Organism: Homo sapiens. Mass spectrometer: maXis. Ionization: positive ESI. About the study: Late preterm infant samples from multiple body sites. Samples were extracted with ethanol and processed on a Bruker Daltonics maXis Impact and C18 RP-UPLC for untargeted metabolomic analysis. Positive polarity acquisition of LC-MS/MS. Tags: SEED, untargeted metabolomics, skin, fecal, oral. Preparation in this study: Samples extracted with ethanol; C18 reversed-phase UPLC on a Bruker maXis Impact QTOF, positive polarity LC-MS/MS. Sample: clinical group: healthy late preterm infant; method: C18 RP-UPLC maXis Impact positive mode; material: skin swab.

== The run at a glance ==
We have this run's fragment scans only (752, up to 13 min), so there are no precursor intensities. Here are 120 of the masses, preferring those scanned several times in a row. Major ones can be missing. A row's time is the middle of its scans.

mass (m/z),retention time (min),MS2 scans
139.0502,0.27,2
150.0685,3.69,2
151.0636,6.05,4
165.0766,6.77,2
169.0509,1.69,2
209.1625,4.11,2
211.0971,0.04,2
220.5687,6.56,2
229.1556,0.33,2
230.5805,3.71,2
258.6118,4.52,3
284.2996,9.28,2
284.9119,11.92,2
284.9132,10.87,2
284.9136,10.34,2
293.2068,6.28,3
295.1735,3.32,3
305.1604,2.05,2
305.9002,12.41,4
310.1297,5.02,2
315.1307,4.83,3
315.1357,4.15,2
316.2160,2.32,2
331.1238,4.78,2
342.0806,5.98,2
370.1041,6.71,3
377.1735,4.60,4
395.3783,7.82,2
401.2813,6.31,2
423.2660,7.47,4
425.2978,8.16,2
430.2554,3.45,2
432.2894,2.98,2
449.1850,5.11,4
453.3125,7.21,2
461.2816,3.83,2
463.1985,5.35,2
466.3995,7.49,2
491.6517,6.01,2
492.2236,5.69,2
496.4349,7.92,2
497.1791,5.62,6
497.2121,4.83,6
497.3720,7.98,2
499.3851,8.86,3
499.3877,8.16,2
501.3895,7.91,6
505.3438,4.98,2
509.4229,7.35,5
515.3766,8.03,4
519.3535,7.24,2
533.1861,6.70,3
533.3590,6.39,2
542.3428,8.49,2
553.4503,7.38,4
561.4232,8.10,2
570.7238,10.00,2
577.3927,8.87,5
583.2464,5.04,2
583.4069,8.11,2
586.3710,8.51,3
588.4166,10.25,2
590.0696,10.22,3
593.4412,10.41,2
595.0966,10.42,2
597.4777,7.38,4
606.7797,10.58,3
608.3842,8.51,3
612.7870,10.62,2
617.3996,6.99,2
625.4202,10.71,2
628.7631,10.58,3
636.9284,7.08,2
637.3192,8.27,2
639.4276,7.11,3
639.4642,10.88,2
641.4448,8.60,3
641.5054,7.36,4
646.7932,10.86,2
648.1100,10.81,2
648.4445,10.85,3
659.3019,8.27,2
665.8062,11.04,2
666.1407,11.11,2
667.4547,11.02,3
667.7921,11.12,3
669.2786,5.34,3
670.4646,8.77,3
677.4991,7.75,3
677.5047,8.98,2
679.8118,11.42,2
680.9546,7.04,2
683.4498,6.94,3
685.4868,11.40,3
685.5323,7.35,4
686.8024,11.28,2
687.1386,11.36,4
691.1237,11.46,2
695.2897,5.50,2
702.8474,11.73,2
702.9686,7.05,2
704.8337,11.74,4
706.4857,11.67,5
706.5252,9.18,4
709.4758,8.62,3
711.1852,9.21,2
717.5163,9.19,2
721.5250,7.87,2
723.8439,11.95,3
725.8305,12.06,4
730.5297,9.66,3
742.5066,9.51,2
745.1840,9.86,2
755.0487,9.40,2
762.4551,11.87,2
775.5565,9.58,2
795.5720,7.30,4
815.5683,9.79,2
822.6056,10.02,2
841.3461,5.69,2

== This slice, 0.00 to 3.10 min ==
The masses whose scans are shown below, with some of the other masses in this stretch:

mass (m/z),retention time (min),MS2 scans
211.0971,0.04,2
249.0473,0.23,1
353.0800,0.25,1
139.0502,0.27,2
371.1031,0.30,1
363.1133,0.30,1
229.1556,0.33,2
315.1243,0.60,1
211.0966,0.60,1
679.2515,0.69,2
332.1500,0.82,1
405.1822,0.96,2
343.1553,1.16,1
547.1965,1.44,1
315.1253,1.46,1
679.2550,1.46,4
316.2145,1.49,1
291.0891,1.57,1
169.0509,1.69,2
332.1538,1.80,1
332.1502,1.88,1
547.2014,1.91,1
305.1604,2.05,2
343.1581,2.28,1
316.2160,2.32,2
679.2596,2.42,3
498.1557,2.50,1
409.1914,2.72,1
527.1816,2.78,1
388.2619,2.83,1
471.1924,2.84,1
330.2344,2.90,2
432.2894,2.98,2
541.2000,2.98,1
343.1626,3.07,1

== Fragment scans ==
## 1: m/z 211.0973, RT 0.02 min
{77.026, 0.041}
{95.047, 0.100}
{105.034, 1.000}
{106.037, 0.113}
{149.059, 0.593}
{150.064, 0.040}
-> [M+H]+ of C11H14O4, probably 2-(2-Hydroxyethoxy)ethyl benzoate, O=C(OCCOCCO)c1ccccc1.
Peaks:
  105.034 C7H5O+ benzoyl
  149.059 C9H9O2+ (C2H6O2 lost)
Structure candidates for C11H14O4 [M+H]+, most likely first:
  2-(2-Hydroxyethoxy)ethyl benzoate, O=C(OCCOCCO)c1ccccc1: 75%
  none of these: 25%

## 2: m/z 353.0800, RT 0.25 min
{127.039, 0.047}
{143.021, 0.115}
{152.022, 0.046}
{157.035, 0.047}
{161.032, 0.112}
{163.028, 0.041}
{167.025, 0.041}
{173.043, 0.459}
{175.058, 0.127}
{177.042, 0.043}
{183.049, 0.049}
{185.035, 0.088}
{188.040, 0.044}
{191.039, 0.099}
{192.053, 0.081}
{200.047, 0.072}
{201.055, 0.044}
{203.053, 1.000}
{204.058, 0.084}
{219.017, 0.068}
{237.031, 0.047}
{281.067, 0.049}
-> Tentative composition C15H23NaO2PS2+. This scan alone may not settle the call.

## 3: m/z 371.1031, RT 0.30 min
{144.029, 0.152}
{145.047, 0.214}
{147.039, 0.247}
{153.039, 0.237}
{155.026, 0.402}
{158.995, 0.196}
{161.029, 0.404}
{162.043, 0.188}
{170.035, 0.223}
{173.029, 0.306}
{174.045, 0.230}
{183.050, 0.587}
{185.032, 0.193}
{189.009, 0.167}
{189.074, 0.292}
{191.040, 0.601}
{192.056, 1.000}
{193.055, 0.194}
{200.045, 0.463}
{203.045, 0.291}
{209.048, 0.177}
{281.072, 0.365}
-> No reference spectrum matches. Formula: undetermined. Losses from the precursor: C6H10O5 to 209.048, C6H12O6 to 191.040.

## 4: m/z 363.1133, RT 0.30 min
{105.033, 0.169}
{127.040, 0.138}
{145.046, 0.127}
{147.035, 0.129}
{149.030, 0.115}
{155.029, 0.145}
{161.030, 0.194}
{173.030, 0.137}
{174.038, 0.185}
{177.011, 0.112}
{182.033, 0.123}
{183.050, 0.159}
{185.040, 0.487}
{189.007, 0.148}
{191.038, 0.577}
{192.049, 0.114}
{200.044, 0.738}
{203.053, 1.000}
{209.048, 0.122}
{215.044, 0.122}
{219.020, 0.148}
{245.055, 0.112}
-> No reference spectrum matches. Tentative formulas, best first: C16H19N4O4S+, score 0.30. Losses from the precursor: C6H12O6 to 183.050.

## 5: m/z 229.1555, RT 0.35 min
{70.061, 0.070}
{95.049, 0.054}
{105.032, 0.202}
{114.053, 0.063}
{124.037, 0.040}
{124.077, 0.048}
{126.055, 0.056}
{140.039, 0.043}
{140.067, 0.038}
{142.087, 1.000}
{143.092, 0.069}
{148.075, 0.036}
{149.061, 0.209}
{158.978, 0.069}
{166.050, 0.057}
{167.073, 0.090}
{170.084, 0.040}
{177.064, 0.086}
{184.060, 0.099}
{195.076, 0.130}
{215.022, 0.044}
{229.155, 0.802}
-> The ion is C11H21N2O3+. This scan alone may not settle the call.
Peaks:
  95.049 C6H7O+ (C5H14N2O2 lost)
  105.032 C7H5O+
  124.077 C7H10NO+ (C4H11NO2 lost)
  126.055 C6H8NO2+ (C5H13NO lost)
  142.087 C7H12NO2+ (C4H9NO lost)
  229.155 C11H21N2O3+ precursor

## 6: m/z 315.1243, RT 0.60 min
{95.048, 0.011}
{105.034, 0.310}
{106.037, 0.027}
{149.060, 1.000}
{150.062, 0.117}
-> [M+H]+ of C18H18O5; probably Diethylene glycol dibenzoate, O=C(OCCOCCOC(=O)c1ccccc1)c1ccccc1 or a near isomer.
Peaks:
  105.034 C7H5O+
  149.060 C9H9O2+ (C9H10O3 lost)
Structure candidates for C18H18O5 [M+H]+, most likely first:
  Diethylene glycol dibenzoate, O=C(OCCOCCOC(=O)c1ccccc1)c1ccccc1: 48%
  none of these: 52%

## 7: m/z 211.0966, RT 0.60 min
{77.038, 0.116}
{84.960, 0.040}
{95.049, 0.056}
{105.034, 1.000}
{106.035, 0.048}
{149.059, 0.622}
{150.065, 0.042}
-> [M+H]+ of C11H14O4, probably 2-(2-Hydroxyethoxy)ethyl benzoate, O=C(OCCOCCO)c1ccccc1.
Peaks:
  77.038 C6H5+ phenyl
  95.049 C6H7O+ (C5H8O3 lost)
  105.034 C7H5O+ benzoyl
  149.059 C9H9O2+ (C2H6O2 lost)
Structure candidates for C11H14O4 [M+H]+, most likely first:
  2-(2-Hydroxyethoxy)ethyl benzoate, O=C(OCCOCCO)c1ccccc1: 75%
  none of these: 25%

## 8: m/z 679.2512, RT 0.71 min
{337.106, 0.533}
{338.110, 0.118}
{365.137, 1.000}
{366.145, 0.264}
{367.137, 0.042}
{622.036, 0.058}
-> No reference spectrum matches. Tentative formulas, best first: C40H39O10+, score 0.14.

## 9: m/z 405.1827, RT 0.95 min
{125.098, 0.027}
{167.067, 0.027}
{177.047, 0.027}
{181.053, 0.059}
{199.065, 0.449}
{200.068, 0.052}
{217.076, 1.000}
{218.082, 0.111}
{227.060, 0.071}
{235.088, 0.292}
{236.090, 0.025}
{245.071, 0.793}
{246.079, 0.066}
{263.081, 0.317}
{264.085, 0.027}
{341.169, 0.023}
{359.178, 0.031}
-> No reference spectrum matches. Tentative formulas, best first: C21H26FN2O5+, score 0.13.

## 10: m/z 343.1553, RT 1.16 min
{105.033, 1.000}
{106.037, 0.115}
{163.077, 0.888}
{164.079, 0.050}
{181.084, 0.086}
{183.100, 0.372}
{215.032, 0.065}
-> [M+H]+ of C20H22O5; best candidate, uncertain: Di(propylene glycol) dibenzoate, CC(COCC(C)OC(=O)c1ccccc1)OC(=O)c1ccccc1.
Peaks:
  105.033 C7H5O+
  163.077 C10H11O2+ (C10H12O3 lost)
  183.100 C10H15O3+ (C10H8O2 lost)
  215.032 C12H7O4+ (C8H16O lost)
Structure candidates for C20H22O5 [M+H]+, most likely first:
  Di(propylene glycol) dibenzoate, CC(COCC(C)OC(=O)c1ccccc1)OC(=O)c1ccccc1: 59%
  2-(2-benzoyloxypropoxy)propyl benzoate, CC(COC(=O)c1ccccc1)OCC(C)OC(=O)c1ccccc1: 11%
  3-(3-benzoyloxypropoxy)propyl benzoate, O=C(OCCCOCCCOC(=O)c1ccccc1)c1ccccc1: 10%
  2-(1-benzoyloxypropan-2-yloxy)propyl benzoate, CC(COC(=O)c1ccccc1)OC(C)COC(=O)c1ccccc1: 9%
  none of these: 11%

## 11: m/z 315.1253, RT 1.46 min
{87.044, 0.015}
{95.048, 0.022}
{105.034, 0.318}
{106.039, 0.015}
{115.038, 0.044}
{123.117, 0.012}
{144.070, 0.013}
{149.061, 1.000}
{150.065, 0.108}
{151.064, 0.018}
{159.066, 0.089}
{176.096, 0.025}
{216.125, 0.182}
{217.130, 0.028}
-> [M+H]+ of C18H18O5; probably Diethylene glycol dibenzoate, O=C(OCCOCCOC(=O)c1ccccc1)c1ccccc1 or a near isomer.
Peaks:
  105.034 C7H5O+
  115.038 C5H7O3+
  149.061 C9H9O2+ (C9H10O3 lost)
  159.066 C7H11O4+ (C11H8O lost)
Structure candidates for C18H18O5 [M+H]+, most likely first:
  Diethylene glycol dibenzoate, O=C(OCCOCCOC(=O)c1ccccc1)c1ccccc1: 47%
  none of these: 53%

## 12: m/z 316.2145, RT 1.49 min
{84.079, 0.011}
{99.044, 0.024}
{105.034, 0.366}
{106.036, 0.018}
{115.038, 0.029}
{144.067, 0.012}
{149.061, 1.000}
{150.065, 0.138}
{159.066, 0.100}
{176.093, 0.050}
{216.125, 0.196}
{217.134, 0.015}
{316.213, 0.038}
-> Tentative composition C16H30NO5+. This scan alone may not settle the call.
Peaks:
  105.034 C7H5O+
  149.061 C9H9O2+
  159.066 C7H11O4+ (C9H19NO lost)
  176.093 C7H14NO4+ (C9H16O lost)
  216.125 C10H18NO4+ (C6H12O lost)
  316.213 C16H30NO5+ precursor
Structure candidates for C16H29NO5 [M+H]+, most likely first:
  COC(=O)CCC(=O)OCCN1C(C)(C)CC(O)CC1(C)C: 26%
  C=C(CC(=O)OC)OOCCN1C(C)(C)CC(O)CC1(C)C: 5%
  COC(=O)CCC(=O)OCCN1C(C)(C)CCC(O)C1(C)C: 3%
  none of these: 66%

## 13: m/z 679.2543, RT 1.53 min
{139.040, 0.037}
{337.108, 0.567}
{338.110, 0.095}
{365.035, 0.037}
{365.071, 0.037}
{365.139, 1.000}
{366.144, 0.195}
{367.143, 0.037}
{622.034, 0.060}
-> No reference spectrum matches. Tentative formulas, best first: C33H43O15+, score 0.08.

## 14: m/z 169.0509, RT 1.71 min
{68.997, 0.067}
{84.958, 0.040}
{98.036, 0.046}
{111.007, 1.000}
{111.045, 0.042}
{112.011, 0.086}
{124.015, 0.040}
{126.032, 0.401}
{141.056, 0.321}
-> [M+H]+ of C8H8O4; best candidate, uncertain: 2,6-Dimethoxyquinone, COC1=CC(=O)C=C(OC)C1=O.
Peaks:
  68.997 C3HO2+ (C5H8O2 lost)
  111.007 C5H3O3+ (C3H6O lost)
  111.045 C6H7O2+ (C2H2O2 lost)
  141.056 C7H9O3+ (CO lost)
Structure candidates for C8H8O4 [M+H]+, most likely first:
  2,6-Dimethoxyquinone, COC1=CC(=O)C=C(OC)C1=O: 60%
  2,5-Dimethoxy-1,4-benzoquinone, COC1=CC(=O)C(OC)=CC1=O: 14%
  4,5-dimethoxycyclohexa-3,5-diene-1,2-dione, COC1=CC(=O)C(=O)C=C1OC: 5%
  3,5-dimethoxycyclohexa-3,5-diene-1,2-dione, COC1=CC(=O)C(=O)C(OC)=C1: 4%
  none of these: 17%

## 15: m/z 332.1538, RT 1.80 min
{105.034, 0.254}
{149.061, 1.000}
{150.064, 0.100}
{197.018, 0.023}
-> [M+NH4]+ of C18H18O5, probably Diethylene glycol dibenzoate, O=C(OCCOCCOC(=O)c1ccccc1)c1ccccc1. This scan alone may not settle the call.
Peaks:
  105.034 C7H5O+ benzoyl
  149.061 C9H9O2+ (C9H13NO3 lost)
Structure candidates for C18H18O5 [M+NH4]+, most likely first:
  Diethylene glycol dibenzoate, O=C(OCCOCCOC(=O)c1ccccc1)c1ccccc1: 85%
  none of these: 15%

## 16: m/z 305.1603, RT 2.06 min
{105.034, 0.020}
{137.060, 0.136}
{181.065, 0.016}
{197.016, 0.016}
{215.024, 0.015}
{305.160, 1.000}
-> [M+Na]+ of C12H26O7, probably Hexaethylene glycol, OCCOCCOCCOCCOCCOCCO. Another ion of the same compound would help confirm this.
Peaks:
  105.034 C7H5O+
  137.060 C8H9O2+
  305.160 C12H26NaO7+ precursor

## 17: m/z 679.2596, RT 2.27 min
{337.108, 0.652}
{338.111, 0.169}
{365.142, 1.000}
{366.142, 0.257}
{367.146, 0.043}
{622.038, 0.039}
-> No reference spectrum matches. Tentative formulas, best first: C33H43O15+, score 0.30.

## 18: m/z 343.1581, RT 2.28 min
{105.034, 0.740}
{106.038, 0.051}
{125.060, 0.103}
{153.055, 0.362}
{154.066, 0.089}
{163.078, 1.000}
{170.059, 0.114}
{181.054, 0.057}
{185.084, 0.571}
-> Tentative composition C20H23O5+. This scan alone may not settle the call. Much of the strong signal is not assigned to this ion.

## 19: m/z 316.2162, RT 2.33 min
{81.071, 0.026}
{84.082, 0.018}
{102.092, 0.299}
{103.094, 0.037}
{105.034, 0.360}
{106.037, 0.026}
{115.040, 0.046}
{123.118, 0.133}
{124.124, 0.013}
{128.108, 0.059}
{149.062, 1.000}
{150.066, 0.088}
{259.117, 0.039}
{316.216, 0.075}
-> C16H30NO5+; most likely C16H29NO5 as [M+H]+. No structure assigned. This scan alone may not settle the call.
Peaks:
  102.092 C5H12NO+
  105.034 C7H5O+
  115.040 C5H7O3+
  123.118 C9H15+ (C7H15NO5 lost)
  128.108 C7H14NO+ (C9H16O4 lost)
  149.062 C9H9O2+
  316.216 C16H30NO5+ precursor
Structure candidates for C16H29NO5 [M+H]+, most likely first:
  COC(=O)CCC(=O)OCCN1C(C)(C)CC(O)CC1(C)C: 9%
  CC1(C)CC(OC(=O)CCCC(=O)O)CC(C)(C)N1CCO (in silico): 3%
  none of these: 88%

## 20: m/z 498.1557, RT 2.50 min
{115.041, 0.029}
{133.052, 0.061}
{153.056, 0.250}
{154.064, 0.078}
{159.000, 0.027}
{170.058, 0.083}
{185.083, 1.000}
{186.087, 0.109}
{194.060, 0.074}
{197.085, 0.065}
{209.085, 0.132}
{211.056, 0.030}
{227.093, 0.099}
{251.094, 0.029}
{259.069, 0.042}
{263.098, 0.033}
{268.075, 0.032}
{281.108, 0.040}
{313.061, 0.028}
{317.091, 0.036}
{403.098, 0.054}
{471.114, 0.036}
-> Tentative composition C19H29N3NaO9S+. Another ion of the same compound would help confirm this.
Peaks:
  153.056 C8H9O3+
  197.085 C7H17O4S+
  209.085 C8H17O4S+

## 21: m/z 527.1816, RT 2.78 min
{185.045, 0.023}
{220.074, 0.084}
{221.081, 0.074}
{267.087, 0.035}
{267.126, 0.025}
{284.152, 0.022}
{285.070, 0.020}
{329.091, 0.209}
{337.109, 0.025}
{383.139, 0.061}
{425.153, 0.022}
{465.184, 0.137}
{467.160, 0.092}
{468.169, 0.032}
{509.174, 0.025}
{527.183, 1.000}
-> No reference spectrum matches. Tentative formulas, best first: C30H27N2O7+, score 0.21. Losses from the precursor: H2O to 509.174, C2H4O2 to 467.160.

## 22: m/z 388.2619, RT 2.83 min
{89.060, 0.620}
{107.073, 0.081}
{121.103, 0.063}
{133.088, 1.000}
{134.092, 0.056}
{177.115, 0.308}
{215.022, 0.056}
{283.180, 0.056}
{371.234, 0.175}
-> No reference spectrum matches. Formula: undetermined. Losses from the precursor: NH3 to 371.234. Low-mass fragments fit 121.103 C9H13+, 89.060 C4H9O2+. Often a marker: 89.060 (polyethylene glycol unit); isomers are possible.

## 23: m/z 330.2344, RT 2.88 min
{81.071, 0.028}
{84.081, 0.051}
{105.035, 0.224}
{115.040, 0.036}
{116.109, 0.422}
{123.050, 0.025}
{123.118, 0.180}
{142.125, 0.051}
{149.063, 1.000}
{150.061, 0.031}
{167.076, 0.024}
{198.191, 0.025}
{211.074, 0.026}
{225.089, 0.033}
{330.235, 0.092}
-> Tentative composition C16H30N3O4+. The selected precursor is its M+2 isotope peak.

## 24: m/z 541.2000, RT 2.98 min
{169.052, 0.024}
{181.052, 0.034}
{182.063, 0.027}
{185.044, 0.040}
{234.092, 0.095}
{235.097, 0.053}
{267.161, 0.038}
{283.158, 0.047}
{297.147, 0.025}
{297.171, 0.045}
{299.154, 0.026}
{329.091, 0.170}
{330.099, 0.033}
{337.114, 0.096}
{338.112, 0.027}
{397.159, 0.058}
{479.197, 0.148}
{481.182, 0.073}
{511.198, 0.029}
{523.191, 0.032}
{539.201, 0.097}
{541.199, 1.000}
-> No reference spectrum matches. Formula: undetermined. Losses from the precursor: H2O to 523.191, C2H4O2 to 481.182.

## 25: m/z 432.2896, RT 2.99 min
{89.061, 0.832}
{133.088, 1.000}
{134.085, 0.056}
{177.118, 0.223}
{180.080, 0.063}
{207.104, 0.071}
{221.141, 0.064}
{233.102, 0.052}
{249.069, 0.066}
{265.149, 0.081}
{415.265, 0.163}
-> Tentative composition C24H38N3O4+. This scan alone may not settle the call.
Peaks:
  180.080 C13H10N+
  415.265 C24H35N2O4+ (NH3 lost)

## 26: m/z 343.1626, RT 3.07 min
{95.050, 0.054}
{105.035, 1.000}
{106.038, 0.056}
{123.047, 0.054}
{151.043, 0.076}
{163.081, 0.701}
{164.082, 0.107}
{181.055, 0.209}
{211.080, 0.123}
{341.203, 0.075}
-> C19H23N2O4+; most likely C19H22N2O4 as [M+H]+. No structure assigned. This scan alone may not settle the call.
Peaks:
  95.050 C6H7O+
  105.035 C7H5O+

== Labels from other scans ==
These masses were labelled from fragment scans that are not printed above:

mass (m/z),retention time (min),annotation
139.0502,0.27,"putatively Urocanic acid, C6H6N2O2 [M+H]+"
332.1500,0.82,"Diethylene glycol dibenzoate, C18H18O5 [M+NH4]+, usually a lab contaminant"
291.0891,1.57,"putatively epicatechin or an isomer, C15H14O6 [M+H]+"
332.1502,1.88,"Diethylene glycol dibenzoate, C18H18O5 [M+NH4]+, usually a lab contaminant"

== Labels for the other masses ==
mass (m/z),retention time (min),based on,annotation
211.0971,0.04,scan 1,"likely 2-(2-Hydroxyethoxy)ethyl benzoate, C11H14O4 [M+H]+, usually a lab contaminant"
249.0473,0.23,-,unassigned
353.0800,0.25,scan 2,tentatively C15H23NaO2PS2+
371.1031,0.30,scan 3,unassigned
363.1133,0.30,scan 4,unassigned
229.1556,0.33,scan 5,probably C11H21N2O3+
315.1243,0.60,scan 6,"likely Diethylene glycol dibenzoate or an isomer, C18H18O5 [M+H]+, usually a lab contaminant"
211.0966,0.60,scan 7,"likely 2-(2-Hydroxyethoxy)ethyl benzoate, C11H14O4 [M+H]+, usually a lab contaminant"
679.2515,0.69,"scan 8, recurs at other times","unassigned (perhaps background, or a peak's tail)"
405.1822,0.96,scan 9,unassigned
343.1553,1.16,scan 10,"tentatively Di(propylene glycol) dibenzoate, C20H22O5 [M+H]+, usually a lab contaminant"
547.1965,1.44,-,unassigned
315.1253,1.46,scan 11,"likely Diethylene glycol dibenzoate or an isomer, C18H18O5 [M+H]+, usually a lab contaminant"
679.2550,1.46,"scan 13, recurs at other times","unassigned (perhaps background, or a peak's tail)"
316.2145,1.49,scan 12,tentatively C16H30NO5+
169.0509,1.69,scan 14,"tentatively 2,6-Dimethoxyquinone, C8H8O4 [M+H]+"
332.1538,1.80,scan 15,"likely Diethylene glycol dibenzoate, C18H18O5 [M+NH4]+, usually a lab contaminant"
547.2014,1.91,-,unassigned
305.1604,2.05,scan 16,"likely Hexaethylene glycol, C12H26O7 [M+Na]+, usually a lab contaminant"
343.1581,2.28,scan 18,tentatively C20H23O5+ (the spectrum may be mixed)
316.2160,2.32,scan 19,probably C16H29NO5 [M+H]+
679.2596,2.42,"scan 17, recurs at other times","unassigned (perhaps background, or a peak's tail)"
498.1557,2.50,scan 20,tentatively C19H29N3NaO9S+
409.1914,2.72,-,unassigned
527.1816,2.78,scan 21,unassigned
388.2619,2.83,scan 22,unassigned
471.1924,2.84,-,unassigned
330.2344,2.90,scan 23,perhaps an isotope peak of C16H30N3O4+
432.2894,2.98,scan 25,tentatively C24H38N3O4+
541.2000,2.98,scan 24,unassigned
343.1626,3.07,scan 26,probably C19H22N2O4 [M+H]+